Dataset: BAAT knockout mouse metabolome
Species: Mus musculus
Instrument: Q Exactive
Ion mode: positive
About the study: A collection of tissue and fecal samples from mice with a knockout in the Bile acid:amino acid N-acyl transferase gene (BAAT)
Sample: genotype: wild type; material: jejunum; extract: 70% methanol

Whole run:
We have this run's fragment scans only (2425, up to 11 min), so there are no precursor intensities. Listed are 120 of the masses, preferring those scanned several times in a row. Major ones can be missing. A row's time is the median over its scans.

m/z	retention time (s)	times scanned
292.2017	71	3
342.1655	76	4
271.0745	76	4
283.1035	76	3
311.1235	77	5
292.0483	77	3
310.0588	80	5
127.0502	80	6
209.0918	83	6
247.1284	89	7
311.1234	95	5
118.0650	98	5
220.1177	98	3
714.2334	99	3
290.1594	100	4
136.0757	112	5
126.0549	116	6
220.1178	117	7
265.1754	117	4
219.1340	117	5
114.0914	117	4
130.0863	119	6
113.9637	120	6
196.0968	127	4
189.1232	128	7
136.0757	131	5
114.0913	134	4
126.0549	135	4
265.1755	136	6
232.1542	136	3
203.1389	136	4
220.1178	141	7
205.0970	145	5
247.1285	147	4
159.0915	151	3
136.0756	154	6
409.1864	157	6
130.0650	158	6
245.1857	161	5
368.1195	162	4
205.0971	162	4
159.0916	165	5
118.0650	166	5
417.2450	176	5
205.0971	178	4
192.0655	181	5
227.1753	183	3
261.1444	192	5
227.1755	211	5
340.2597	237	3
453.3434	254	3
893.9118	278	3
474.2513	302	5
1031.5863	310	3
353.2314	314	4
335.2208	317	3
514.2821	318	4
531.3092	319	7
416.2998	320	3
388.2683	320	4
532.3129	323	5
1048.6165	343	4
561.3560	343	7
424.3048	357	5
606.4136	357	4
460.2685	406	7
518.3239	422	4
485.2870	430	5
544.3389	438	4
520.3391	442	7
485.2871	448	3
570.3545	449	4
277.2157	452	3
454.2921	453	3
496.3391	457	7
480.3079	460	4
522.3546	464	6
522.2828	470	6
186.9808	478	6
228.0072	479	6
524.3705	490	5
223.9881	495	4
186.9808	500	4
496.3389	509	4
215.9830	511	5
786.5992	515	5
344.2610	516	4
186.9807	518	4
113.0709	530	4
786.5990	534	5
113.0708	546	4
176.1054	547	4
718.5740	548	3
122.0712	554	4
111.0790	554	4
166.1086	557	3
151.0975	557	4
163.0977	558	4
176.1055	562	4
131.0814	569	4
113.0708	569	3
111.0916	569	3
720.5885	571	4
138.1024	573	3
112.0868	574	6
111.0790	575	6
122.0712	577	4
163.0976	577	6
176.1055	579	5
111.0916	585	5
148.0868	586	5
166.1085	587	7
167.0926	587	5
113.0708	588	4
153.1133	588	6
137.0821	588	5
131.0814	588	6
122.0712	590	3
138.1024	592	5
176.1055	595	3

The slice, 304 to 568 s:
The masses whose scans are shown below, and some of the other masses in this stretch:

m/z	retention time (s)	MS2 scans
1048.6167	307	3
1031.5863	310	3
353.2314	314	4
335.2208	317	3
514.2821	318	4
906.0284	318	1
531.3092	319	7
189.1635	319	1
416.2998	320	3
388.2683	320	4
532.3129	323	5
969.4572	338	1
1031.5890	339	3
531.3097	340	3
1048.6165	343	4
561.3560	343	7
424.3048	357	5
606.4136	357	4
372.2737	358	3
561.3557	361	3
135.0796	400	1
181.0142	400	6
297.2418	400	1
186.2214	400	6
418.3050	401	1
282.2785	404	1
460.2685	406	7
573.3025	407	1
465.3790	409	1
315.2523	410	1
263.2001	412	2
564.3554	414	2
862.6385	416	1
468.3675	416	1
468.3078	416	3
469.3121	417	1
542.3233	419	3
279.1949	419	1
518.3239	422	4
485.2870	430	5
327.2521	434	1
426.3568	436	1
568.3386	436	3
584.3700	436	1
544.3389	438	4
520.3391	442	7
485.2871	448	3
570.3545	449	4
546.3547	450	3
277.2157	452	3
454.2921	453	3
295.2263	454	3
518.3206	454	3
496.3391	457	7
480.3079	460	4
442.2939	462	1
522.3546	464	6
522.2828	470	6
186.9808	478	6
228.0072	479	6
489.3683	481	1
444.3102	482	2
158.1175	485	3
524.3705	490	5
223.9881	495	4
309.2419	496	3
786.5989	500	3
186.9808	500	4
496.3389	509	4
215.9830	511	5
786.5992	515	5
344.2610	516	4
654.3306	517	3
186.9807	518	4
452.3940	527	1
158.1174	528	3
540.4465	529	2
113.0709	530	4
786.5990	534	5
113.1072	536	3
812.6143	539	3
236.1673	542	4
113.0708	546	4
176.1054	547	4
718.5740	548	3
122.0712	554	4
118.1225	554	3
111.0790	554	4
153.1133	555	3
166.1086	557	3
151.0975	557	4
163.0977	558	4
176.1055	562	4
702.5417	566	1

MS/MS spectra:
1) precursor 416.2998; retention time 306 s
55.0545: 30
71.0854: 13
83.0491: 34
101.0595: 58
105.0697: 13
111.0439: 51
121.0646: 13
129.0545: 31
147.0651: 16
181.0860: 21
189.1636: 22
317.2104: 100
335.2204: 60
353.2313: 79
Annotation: Likely formula C22H38O6 ([M+NH4]+, ion C22H42NO6+). (p = 0.82).
Peaks: 353.2313 = C20H33O5+; 335.2204 = C20H31O4+; 317.2104 = C20H29O3+; 189.1636 = C14H21+; 181.0860 = C10H13O3+; 147.0651 = C6H11O4+; 129.0545 = C6H9O3+; 121.0646 = C8H9O+; 111.0439 = C6H7O2+; 105.0697 = C8H9+; 101.0595 = C5H9O2+; 83.0491 = C5H7O+; 71.0854 = C5H11+; 55.0545 = C4H7+

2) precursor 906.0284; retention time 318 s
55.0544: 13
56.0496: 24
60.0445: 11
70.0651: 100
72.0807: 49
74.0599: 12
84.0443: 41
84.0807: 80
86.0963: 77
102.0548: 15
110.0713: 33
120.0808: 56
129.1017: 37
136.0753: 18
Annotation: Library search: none. No confident formula. Low-mass fragments fit 136.0753 C8H10NO+, 120.0808 C8H10N+, 110.0713 C5H8N3+, 102.0548 C4H8NO2+, 86.0963 C5H12N+, 84.0807 C5H10N+, 84.0443 C4H6NO+, 74.0599 C3H8NO+, 72.0807 C4H10N+, 70.0651 C4H8N+, 60.0445 C2H6NO+, 56.0496 C3H6N+, 55.0544 C4H7+.

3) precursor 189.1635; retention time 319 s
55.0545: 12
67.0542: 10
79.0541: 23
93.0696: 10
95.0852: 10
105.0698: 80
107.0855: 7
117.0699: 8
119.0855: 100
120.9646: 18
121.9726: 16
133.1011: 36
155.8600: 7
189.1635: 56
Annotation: Composition C14H21+; not identified further. (p = 1.00).
Peaks: 189.1635 = C14H21+ (precursor); 133.1011 = C10H13+ loss of C4H8; 119.0855 = C9H11+ loss of C5H10; 117.0699 = C9H9+ loss of C5H12; 107.0855 = C8H11+ loss of C6H10; 105.0698 = C8H9+ loss of C6H12; 95.0852 = C7H11+ loss of C7H10; 93.0696 = C7H9+ loss of C7H12; 79.0541 = C6H7+ loss of C8H14; 67.0542 = C5H7+ loss of C9H14; 55.0545 = C4H7+ loss of C10H14

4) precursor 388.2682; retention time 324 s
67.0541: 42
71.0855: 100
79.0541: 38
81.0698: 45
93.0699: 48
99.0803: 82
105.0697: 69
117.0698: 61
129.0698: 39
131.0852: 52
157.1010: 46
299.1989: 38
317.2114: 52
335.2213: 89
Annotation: Likely formula C20H34O6 ([M+NH4]+, ion C20H38NO6+). (p = 0.94). Likely class: Fatty Acyls.
Peaks: 335.2213 = C20H31O4+ loss of 2 H2O + NH3; 317.2114 = C20H29O3+; 157.1010 = C12H13+; 131.0852 = C10H11+; 129.0698 = C10H9+; 117.0698 = C9H9+; 105.0697 = C8H9+; 99.0803 = C6H11O+; 93.0699 = C7H9+; 81.0698 = C6H9+; 79.0541 = C6H7+; 71.0855 = C5H11+; 67.0541 = C5H7+
Structure candidates for C20H34O6 [M+NH4]+, most likely first: CCCCCC(=O)CCC1OC(O)CC(O)C1CC=CCCCC(=O)O, p=0.15; CCCCCC1OC(C(O)C=CC(O)CC=CCCCC(=O)O)CC1O, p=0.05; CCCCCC(O)C1CC(O)C(C=CC(O)CC=CCCCC(=O)O)O1, p=0.04; none of these, p=0.76

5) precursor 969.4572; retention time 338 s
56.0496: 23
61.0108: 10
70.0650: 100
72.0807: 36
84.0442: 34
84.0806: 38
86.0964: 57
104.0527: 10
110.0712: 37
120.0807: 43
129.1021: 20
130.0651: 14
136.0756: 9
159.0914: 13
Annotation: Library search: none. No confident formula. Low-mass fragments fit 159.0914 C10H11N2+, 136.0756 C8H10NO+, 130.0651 C9H8N+, 129.1021 C6H13N2O+, 120.0807 C8H10N+, 110.0712 C5H8N3+, 86.0964 C5H12N+, 84.0806 C5H10N+, 84.0442 C4H6NO+, 72.0807 C4H10N+, 70.0650 C4H8N+, 56.0496 C3H6N+.

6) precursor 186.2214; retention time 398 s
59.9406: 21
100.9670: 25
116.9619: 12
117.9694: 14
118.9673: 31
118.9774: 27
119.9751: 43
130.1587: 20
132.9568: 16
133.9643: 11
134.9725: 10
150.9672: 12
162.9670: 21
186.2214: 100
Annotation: Composition C12H28N+; not identified further. Some main peaks are unassigned, so the spectrum may be mixed.

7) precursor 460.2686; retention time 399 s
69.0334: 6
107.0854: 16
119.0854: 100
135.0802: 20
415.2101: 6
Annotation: Ion formula probably C26H38NO6+. A better scan would help confirm this. (p = 0.70).
Peaks: 415.2101 = C24H31O6+ loss of C2H7N; 135.0802 = C9H11O+; 119.0854 = C9H11+; 107.0854 = C8H11+; 69.0334 = C4H5O+

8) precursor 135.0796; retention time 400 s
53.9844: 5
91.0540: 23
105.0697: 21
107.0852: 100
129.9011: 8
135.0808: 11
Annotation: Likely formula C9H10O ([M+H]+, ion C9H11O+). (p = 0.86). Likely class: Benzene and substituted derivatives.
Peaks: 135.0808 = C9H11O+ (precursor); 107.0852 = C8H11+ loss of CO; 105.0697 = C8H9+ loss of CH2O; 91.0540 = C7H7+ loss of C2H4O
Structure candidates for C9H10O [M+H]+, most likely first: 3,4-Dimethylbenzaldehyde, Cc1ccc(C=O)cc1C, p=0.15; 2,4-Dimethylbenzaldehyde, Cc1ccc(C=O)c(C)c1, p=0.07; 3,5-Dimethylbenzaldehyde, Cc1cc(C)cc(C=O)c1, p=0.04; none of these, p=0.74

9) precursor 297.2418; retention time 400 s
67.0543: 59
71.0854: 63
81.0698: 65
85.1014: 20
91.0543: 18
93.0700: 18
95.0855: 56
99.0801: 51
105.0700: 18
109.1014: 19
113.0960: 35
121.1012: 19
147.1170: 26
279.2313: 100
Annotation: Tentatively the lipid FA 18:2;O (C18H32O3, [M+H]+). (p = 0.58).
Peaks: 279.2313 = C18H31O2+ loss of H2O; 147.1170 = C11H15+; 121.1012 = C9H13+ loss of C9H20O3; 113.0960 = C7H13O+ loss of C11H20O2; 109.1014 = C8H13+ loss of C10H20O3; 105.0700 = C8H9+; 99.0801 = C6H11O+ loss of C12H22O2; 95.0855 = C7H11+; 93.0700 = C7H9+; 91.0543 = C7H7+; 85.1014 = C6H13+; 81.0698 = C6H9+; 71.0854 = C5H11+; 67.0543 = C5H7+

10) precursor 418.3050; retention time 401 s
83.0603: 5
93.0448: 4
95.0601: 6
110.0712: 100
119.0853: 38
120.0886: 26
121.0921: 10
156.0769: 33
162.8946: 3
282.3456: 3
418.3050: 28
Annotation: Tentatively the lipid FA 18:2 amide of histidine (C24H39N3O3, [M+H]+). (p = 0.52).
Peaks: 418.3050 = C24H40N3O3+ (precursor); 156.0769 = C6H10N3O2+; 119.0853 = C9H11+; 110.0712 = C5H8N3+; 95.0601 = C5H7N2+; 83.0603 = C4H7N2+

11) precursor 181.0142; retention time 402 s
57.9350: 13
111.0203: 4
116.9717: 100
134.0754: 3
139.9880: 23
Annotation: Likely inorganic or metal-containing ion. (p = 0.80)

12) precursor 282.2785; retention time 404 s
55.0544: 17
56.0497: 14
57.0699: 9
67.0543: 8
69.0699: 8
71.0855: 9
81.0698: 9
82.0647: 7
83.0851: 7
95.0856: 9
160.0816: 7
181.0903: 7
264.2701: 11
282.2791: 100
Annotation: Composition C18H36NO+; not identified further. (p = 0.99).
Peaks: 282.2791 = C18H36NO+ (precursor); 95.0856 = C7H11+ loss of C11H25NO; 83.0851 = C6H11+ loss of C12H25NO; 82.0647 = C5H8N+; 81.0698 = C6H9+; 71.0855 = C5H11+; 69.0699 = C5H9+; 67.0543 = C5H7+; 57.0699 = C4H9+; 56.0497 = C3H6N+; 55.0544 = C4H7+
Structure candidates for C18H35NO [M+H]+, most likely first: 1-piperidin-4-yltridecan-1-one, CCCCCCCCCCCCC(=O)C1CCNCC1, p=0.11; none of these, p=0.89

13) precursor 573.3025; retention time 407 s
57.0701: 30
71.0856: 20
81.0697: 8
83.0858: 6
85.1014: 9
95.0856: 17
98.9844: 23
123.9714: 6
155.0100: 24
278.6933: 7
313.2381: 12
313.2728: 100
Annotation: Likely the lipid LPI 16:0 (C25H49O12P, [M+H]+). (p = 0.77).
Peaks: 313.2728 = C19H37O3+; 313.2381 = C18H33O4+; 155.0100 = C3H8O5P+; 98.9844 = H4O4P+; 95.0856 = C7H11+; 85.1014 = C6H13+; 83.0858 = C6H11+; 81.0697 = C6H9+; 71.0856 = C5H11+; 57.0701 = C4H9+

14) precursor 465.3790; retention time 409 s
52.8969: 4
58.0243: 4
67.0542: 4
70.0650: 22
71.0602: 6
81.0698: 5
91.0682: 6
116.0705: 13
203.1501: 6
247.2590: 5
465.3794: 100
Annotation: Ion formula probably C26H49N4O3+. (p = 0.64).
Peaks: 465.3794 = C26H49N4O3+ (precursor); 203.1501 = C8H19N4O2+; 116.0705 = C5H10NO2+; 81.0698 = C6H9+; 71.0602 = C3H7N2+; 70.0650 = C4H8N+; 67.0542 = C5H7+

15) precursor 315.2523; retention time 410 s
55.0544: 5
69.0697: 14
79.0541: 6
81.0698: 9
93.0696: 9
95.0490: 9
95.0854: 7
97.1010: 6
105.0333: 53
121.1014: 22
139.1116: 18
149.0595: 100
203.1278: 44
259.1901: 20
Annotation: [M+H]+ of C18H34O4, probably Dibutyl sebacate, CCCCOC(=O)CCCCCCCCC(=O)OCCCC. (p = 0.85). Likely class: Fatty Acyls.
Peaks: 259.1901 = C14H27O4+ (piece *OC(=O)CCCCCCCCC(=O)OCCCC); 203.1278 = C10H19O4+ loss of C8H16; 139.1116 = C9H15O+ loss of C9H20O3; 121.1014 = C9H13+; 105.0333 = C7H5O+; 97.1010 = C7H13+; 95.0854 = C7H11+; 95.0490 = C6H7O+; 93.0696 = C7H9+; 81.0698 = C6H9+; 79.0541 = C6H7+; 69.0697 = C5H9+; 55.0544 = C4H7+
Structure candidates for C18H34O4 [M+H]+, most likely first: Dibutyl sebacate, CCCCOC(=O)CCCCCCCCC(=O)OCCCC, p=0.85; 1-O-butyl 10-O-(2-methylpropyl) decanedioate, CCCCOC(=O)CCCCCCCCC(=O)OCC(C)C, p=0.04; none of these, p=0.11

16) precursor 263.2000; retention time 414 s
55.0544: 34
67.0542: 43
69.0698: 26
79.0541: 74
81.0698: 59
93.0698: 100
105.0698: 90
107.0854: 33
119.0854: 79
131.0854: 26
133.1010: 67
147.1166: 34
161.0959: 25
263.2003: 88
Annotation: Tentatively the lipid FA 17:3;O (C17H28O3, [M+H-H2O]+). (p = 0.68).
Peaks: 263.2003 = C17H27O2+ (precursor); 161.0959 = C11H13O+ loss of C6H14O; 147.1166 = C11H15+ loss of C6H12O2; 133.1010 = C10H13+ loss of C7H14O2; 131.0854 = C10H11+ loss of C7H16O2; 119.0854 = C9H11+ loss of C8H16O2; 107.0854 = C8H11+ loss of C9H16O2; 105.0698 = C8H9+ loss of C9H18O2; 93.0698 = C7H9+ loss of C10H18O2; 81.0698 = C6H9+ loss of C11H18O2; 79.0541 = C6H7+ loss of C11H20O2; 69.0698 = C5H9+ loss of C12H18O2; 67.0542 = C5H7+ loss of C12H20O2; 55.0544 = C4H7+

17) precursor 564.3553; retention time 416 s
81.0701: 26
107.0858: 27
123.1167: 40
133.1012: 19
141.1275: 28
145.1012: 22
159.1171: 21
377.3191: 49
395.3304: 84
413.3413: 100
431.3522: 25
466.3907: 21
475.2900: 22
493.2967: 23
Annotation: Likely formula C28H50O8S ([M+NH4]+, ion C28H54NO8S+). (p = 0.83). Likely class: Steroids and steroid derivatives.
Peaks: 493.2967 = C28H45O5S+; 159.1171 = C12H15+; 145.1012 = C11H13+; 141.1275 = C9H17O+; 133.1012 = C10H13+; 123.1167 = C9H15+; 107.0858 = C8H11+; 81.0701 = C6H9+
Structure candidates for C28H50O8S [M+NH4]+, most likely first: CC(CCC(C)(O)C(C)(C)OS(=O)(=O)O)C1CCC2C3C(O)CC4CC(O)CCC4(C)C3CC(O)C12C (in silico), p=0.13; none of these, p=0.87

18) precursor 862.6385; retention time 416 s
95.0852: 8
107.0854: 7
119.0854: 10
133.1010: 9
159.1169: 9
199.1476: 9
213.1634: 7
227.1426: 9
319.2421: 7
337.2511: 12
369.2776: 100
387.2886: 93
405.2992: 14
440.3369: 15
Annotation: [2M+NH4]+ of C25H42O5; a weak lead is Cholic Acid, Methyl Ester, COC(=O)CCC(C)C1CCC2C3C(O)CC4CC(O)CCC4(C)C3CC(O)C12C or something close to it. (p = 0.62). Likely class: Steroids and steroid derivatives. This ion alone may not settle the call.
Peaks: 440.3369 = C25H46NO5+; 405.2992 = C25H41O4+; 387.2886 = C25H39O3+; 369.2776 = C25H37O2+; 337.2511 = C24H33O+; 319.2421 = C24H31+; 227.1426 = C16H19O+; 213.1634 = C16H21+; 199.1476 = C15H19+; 159.1169 = C12H15+; 133.1010 = C10H13+; 119.0854 = C9H11+; 107.0854 = C8H11+; 95.0852 = C7H11+

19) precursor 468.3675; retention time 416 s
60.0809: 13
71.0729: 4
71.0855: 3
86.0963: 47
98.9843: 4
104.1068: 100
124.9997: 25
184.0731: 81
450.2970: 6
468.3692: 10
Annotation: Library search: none. No confident formula. Low-mass fragments fit 104.1068 C5H14NO+, 86.0963 C5H12N+, 60.0809 C3H10N+.

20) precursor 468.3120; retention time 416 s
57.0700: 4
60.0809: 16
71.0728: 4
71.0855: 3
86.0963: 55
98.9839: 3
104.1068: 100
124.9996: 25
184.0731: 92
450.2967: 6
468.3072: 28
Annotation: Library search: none. No confident formula. Low-mass fragments fit 104.1068 C5H14NO+, 86.0963 C5H12N+, 60.0809 C3H10N+.

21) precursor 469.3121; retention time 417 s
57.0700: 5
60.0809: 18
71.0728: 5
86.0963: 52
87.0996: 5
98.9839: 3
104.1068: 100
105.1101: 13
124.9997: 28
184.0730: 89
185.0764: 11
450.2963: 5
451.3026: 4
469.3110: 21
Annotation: Ion formula probably C22H47NO7P+. The selected precursor is its M+1 isotope peak. (p = 0.77)

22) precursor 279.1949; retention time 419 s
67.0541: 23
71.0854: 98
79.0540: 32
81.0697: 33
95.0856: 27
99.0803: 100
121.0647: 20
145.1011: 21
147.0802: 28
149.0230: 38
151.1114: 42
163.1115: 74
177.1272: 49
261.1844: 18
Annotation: Composition C17H27O3+; not identified further. (p = 1.00).
Peaks: 261.1844 = C17H25O2+ loss of H2O; 177.1272 = C12H17O+ loss of C5H10O2; 163.1115 = C11H15O+ loss of C6H12O2; 151.1114 = C10H15O+ loss of C7H12O2; 147.0802 = C10H11O+ loss of C7H16O2; 145.1011 = C11H13+ loss of C6H14O3; 121.0647 = C8H9O+ loss of C9H18O2; 99.0803 = C6H11O+ loss of C11H16O2; 95.0856 = C7H11+ loss of C10H16O3; 81.0697 = C6H9+ loss of C11H18O3; 79.0540 = C6H7+; 71.0854 = C5H11+; 67.0541 = C5H7+

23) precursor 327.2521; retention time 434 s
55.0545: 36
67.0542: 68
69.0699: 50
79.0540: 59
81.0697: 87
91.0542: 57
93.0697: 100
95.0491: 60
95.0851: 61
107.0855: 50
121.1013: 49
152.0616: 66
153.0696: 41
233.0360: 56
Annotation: Likely formula C19H34O4 ([M+H]+, ion C19H35O4+). (p = 0.77).
Peaks: 121.1013 = C9H13+; 107.0855 = C8H11+; 95.0851 = C7H11+; 95.0491 = C6H7O+; 93.0697 = C7H9+; 91.0542 = C7H7+; 81.0697 = C6H9+; 79.0540 = C6H7+; 69.0699 = C5H9+; 67.0542 = C5H7+; 55.0545 = C4H7+

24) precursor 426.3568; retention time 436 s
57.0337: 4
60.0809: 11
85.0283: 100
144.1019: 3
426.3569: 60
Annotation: Composition C25H48NO4+; not identified further. (p = 1.00). Likely class: Fatty Acyls.
Peaks: 426.3569 = C25H48NO4+ (precursor); 85.0283 = C4H5O2+; 60.0809 = C3H10N+

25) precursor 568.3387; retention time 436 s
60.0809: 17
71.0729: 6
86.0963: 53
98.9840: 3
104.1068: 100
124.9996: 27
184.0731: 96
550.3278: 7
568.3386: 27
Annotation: [M+H]+ of LPC 22:6, C30H50NO7P (rule-based lipid annotation).
Peaks: 568.3386 = C30H51NO7P+ (precursor); 550.3278 = C30H49NO6P+ loss of H2O; 184.0731 = C5H15NO4P+; 124.9996 = C2H6O4P+; 104.1068 = C5H14NO+; 86.0963 = C5H12N+; 60.0809 = C3H10N+

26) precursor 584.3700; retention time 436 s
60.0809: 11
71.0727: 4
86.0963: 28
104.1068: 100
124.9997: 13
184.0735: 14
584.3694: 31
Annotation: Ion formula probably C31H55NO7P+. (p = 0.78). Likely class: Glycerophospholipids.
Peaks: 584.3694 = C31H55NO7P+ (precursor); 184.0735 = C5H15NO4P+; 124.9997 = C2H6O4P+; 104.1068 = C5H14NO+; 86.0963 = C5H12N+; 60.0809 = C3H10N+

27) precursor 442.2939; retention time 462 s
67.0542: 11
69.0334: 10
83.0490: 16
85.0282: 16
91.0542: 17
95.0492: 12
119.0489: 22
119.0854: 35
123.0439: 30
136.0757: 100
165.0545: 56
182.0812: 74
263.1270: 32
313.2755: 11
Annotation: C27H39NO4, [M+H]+: FA 18:3 amide of tyrosine or an isomer (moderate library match). Compound class: N-acyl amide.
Peaks: 182.0812 = C9H12NO3+; 165.0545 = C9H9O3+; 136.0757 = C8H10NO+; 123.0439 = C7H7O2+; 119.0854 = C9H11+; 119.0489 = C8H7O+; 95.0492 = C6H7O+; 91.0542 = C7H7+

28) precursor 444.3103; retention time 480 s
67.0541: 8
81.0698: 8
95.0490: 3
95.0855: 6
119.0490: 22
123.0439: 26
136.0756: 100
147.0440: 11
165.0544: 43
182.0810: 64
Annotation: Composition C27H42NO4+; not identified further. (p = 1.00). Likely class: Carboxylic acids and derivatives.
Peaks: 182.0810 = C9H12NO3+; 165.0544 = C9H9O3+; 147.0440 = C9H7O2+; 136.0756 = C8H10NO+; 123.0439 = C7H7O2+; 119.0490 = C8H7O+; 95.0855 = C7H11+; 81.0698 = C6H9+; 67.0541 = C5H7+

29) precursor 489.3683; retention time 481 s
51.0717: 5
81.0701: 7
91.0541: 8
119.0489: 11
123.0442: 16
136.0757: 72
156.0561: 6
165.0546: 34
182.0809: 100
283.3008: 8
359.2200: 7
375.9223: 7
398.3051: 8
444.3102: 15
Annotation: Composition C29H49N2O4+; not identified further. (p = 0.92). Likely class: Carboxylic acids and derivatives.
Peaks: 444.3102 = C27H42NO4+ loss of C2H7N; 398.3051 = C26H40NO2+ loss of C3H9NO2; 359.2200 = C22H31O4+ loss of C7H18N2; 182.0809 = C9H12NO3+; 165.0546 = C9H9O3+; 136.0757 = C8H10NO+; 123.0442 = C7H7O2+; 119.0489 = C8H7O+; 91.0541 = C7H7+; 81.0701 = C6H9+

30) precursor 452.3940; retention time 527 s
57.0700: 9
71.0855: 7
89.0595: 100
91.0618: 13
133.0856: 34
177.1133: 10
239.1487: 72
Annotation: [M+NH4]+ of C24H50O6; probably CCCCCCCCCCCCCCOCCOCCOCCOCCOCCO or a near isomer. (p = 0.74). Likely class: Organooxygen compounds.
Peaks: 239.1487 = C10H23O6+; 71.0855 = C5H11+; 57.0700 = C4H9+

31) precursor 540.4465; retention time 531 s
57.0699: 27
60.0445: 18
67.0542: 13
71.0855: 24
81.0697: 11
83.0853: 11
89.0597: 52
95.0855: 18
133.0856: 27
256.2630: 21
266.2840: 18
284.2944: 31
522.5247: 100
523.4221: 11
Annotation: Composition C28H62NO8+; not identified further. (p = 0.95). Likely class: Organooxygen compounds. A better scan would help confirm this.
Peaks: 284.2944 = C18H38NO+; 266.2840 = C18H36N+; 256.2630 = C16H34NO+; 95.0855 = C7H11+; 83.0853 = C6H11+; 81.0697 = C6H9+; 71.0855 = C5H11+; 67.0542 = C5H7+; 57.0699 = C4H9+

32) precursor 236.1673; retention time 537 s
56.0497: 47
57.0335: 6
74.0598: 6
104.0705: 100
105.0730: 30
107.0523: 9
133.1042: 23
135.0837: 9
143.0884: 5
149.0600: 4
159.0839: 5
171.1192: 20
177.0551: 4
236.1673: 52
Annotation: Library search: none. Tentative formulas, best first: C11H26NO2S+, score 0.79. If right, neutral C11H25NO2S, [M+H]+. If C11H26NO2S+: fragment formulas: 171.1192 C10H19S+, 159.0839 C8H15OS+, 143.0884 C8H15S+, 135.0837 C6H15OS+, 133.1042 C7H17S+, 107.0523 C4H11OS+, 104.0705 C4H10NO2+, 74.0598 C3H8NO+, 57.0335 C3H5O+, 56.0497 C3H6N+.

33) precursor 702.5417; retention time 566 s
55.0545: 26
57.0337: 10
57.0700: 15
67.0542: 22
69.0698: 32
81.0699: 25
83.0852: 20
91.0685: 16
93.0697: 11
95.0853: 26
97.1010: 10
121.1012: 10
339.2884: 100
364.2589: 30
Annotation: Lipid PE O-34:2 (C39H76NO7P, [M+H]+); chains and positions are not fixed. (p = 0.91).
Peaks: 339.2884 = C21H39O3+; 121.1012 = C9H13+; 97.1010 = C7H13+; 95.0853 = C7H11+; 93.0697 = C7H9+; 83.0852 = C6H11+; 81.0699 = C6H9+; 69.0698 = C5H9+; 67.0542 = C5H7+; 57.0700 = C4H9+; 57.0337 = C3H5O+; 55.0545 = C4H7+

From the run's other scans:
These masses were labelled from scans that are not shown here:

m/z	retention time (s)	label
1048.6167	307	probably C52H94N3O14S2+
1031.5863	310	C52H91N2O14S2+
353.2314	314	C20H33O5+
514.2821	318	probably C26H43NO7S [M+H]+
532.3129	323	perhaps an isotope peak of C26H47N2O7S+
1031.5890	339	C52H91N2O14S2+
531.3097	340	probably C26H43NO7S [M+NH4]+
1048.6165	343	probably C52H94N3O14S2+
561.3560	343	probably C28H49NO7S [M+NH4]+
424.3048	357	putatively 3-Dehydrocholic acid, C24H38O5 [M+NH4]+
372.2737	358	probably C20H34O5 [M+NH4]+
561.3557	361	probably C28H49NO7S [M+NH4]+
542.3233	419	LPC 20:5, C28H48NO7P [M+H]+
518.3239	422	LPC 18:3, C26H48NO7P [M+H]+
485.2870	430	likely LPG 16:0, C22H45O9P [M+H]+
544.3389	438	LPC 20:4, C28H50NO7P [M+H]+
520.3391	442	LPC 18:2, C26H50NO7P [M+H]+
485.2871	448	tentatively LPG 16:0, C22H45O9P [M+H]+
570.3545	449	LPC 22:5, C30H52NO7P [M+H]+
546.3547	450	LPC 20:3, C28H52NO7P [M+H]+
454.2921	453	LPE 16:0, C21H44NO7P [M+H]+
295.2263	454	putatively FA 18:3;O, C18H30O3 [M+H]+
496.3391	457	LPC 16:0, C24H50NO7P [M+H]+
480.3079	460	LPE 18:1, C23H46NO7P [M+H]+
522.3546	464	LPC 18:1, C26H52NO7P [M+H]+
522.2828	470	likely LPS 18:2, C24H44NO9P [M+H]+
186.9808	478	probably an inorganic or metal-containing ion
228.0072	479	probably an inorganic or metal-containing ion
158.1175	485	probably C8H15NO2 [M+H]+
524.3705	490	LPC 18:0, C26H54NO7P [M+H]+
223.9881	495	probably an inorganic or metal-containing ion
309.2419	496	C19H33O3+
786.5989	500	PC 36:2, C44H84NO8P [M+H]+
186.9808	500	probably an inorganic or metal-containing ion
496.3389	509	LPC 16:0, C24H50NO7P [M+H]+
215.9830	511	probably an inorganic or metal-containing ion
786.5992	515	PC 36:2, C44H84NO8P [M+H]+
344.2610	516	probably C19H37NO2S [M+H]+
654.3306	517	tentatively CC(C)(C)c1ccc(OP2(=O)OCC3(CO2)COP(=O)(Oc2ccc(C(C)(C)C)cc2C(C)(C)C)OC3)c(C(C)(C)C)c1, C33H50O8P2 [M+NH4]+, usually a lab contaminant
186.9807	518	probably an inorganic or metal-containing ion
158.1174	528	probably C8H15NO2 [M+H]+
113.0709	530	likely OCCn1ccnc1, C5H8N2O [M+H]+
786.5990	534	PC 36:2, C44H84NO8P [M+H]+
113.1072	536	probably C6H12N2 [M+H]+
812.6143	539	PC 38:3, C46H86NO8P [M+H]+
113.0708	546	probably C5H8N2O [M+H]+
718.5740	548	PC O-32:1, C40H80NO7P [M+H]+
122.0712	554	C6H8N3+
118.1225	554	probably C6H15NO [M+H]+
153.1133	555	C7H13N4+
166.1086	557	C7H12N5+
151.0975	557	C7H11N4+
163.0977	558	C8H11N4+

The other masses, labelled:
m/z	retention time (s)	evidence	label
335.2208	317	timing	probably [M+H-2H2O]+ of the molecule that gives 388.2683 (C20H34O6)
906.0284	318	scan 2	unlabelled
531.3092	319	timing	probably [M+NH4]+ of the molecule that gives 514.2821 (C26H43NO7S)
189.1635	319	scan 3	C14H21+
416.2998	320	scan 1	probably C22H38O6 [M+NH4]+
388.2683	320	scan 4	probably C20H34O6 [M+NH4]+
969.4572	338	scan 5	unlabelled
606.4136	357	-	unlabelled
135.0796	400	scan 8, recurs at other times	probably C9H10O [M+H]+ (perhaps background, or a peak's tail)
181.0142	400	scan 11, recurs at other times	probably an inorganic or metal-containing ion (perhaps background, or a peak's tail)
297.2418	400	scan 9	tentatively FA 18:2;O, C18H32O3 [M+H]+
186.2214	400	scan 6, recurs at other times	probably C12H28N+ (the spectrum may be mixed) (perhaps background, or a peak's tail)
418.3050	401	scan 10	tentatively FA 18:2 amide of histidine, C24H39N3O3 [M+H]+
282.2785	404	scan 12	C18H36NO+
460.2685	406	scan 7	tentatively C26H38NO6+
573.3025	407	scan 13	likely LPI 16:0, C25H49O12P [M+H]+
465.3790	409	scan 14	tentatively C26H49N4O3+
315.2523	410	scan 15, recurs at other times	likely Dibutyl sebacate, C18H34O4 [M+H]+, usually a lab contaminant (perhaps background, or a peak's tail)
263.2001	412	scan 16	tentatively FA 17:3;O, C17H28O3 [M+H-H2O]+
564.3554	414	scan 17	probably C28H50O8S [M+NH4]+
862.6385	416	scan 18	tentatively Cholic Acid, Methyl Ester or an isomer, C25H42O5 [2M+NH4]+
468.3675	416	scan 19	unlabelled
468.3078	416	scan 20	unlabelled
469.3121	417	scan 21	perhaps an isotope peak of C22H47NO7P+
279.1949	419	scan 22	C17H27O3+
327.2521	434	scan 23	probably C19H34O4 [M+H]+
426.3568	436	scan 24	C25H48NO4+
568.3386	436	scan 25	LPC 22:6, C30H50NO7P [M+H]+
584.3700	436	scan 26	tentatively C31H55NO7P+
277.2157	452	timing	probably [M+H-H2O]+ of the molecule that gives 295.2263 (putatively FA 18:3;O)
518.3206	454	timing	probably [M+Na]+ of the molecule that gives 496.3391 (LPC 16:0)
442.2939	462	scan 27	tentatively FA 18:3 amide of tyrosine or an isomer, C27H39NO4 [M+H]+
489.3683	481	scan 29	C29H49N2O4+
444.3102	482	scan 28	C27H42NO4+
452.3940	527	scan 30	likely CCCCCCCCCCCCCCOCCOCCOCCOCCOCCO or an isomer, C24H50O6 [M+NH4]+, usually a lab contaminant
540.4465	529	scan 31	probably C28H62NO8+
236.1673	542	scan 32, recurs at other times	unlabelled (perhaps background, or a peak's tail)
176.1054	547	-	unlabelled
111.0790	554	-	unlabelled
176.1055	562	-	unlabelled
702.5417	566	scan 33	PE O-34:2, C39H76NO7P [M+H]+

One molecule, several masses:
- At 318 s, 2 masses probably come from one molecule, C26H43NO7S: 514.2821 [M+H]+ and 531.3092 [M+NH4]+.
- At 320 s, 2 masses probably come from one molecule, C20H34O6: 388.2683 [M+NH4]+ and 335.2208 [M+H-2H2O]+.
- At 454 s, 2 masses probably come from one molecule, putatively FA 18:3;O (C18H30O3): 295.2263 [M+H]+ and 277.2157 [M+H-H2O]+.
- At 457 s, 2 masses probably come from one molecule, LPC 16:0 (C24H50NO7P): 496.3391 [M+H]+ and 518.3206 [M+Na]+.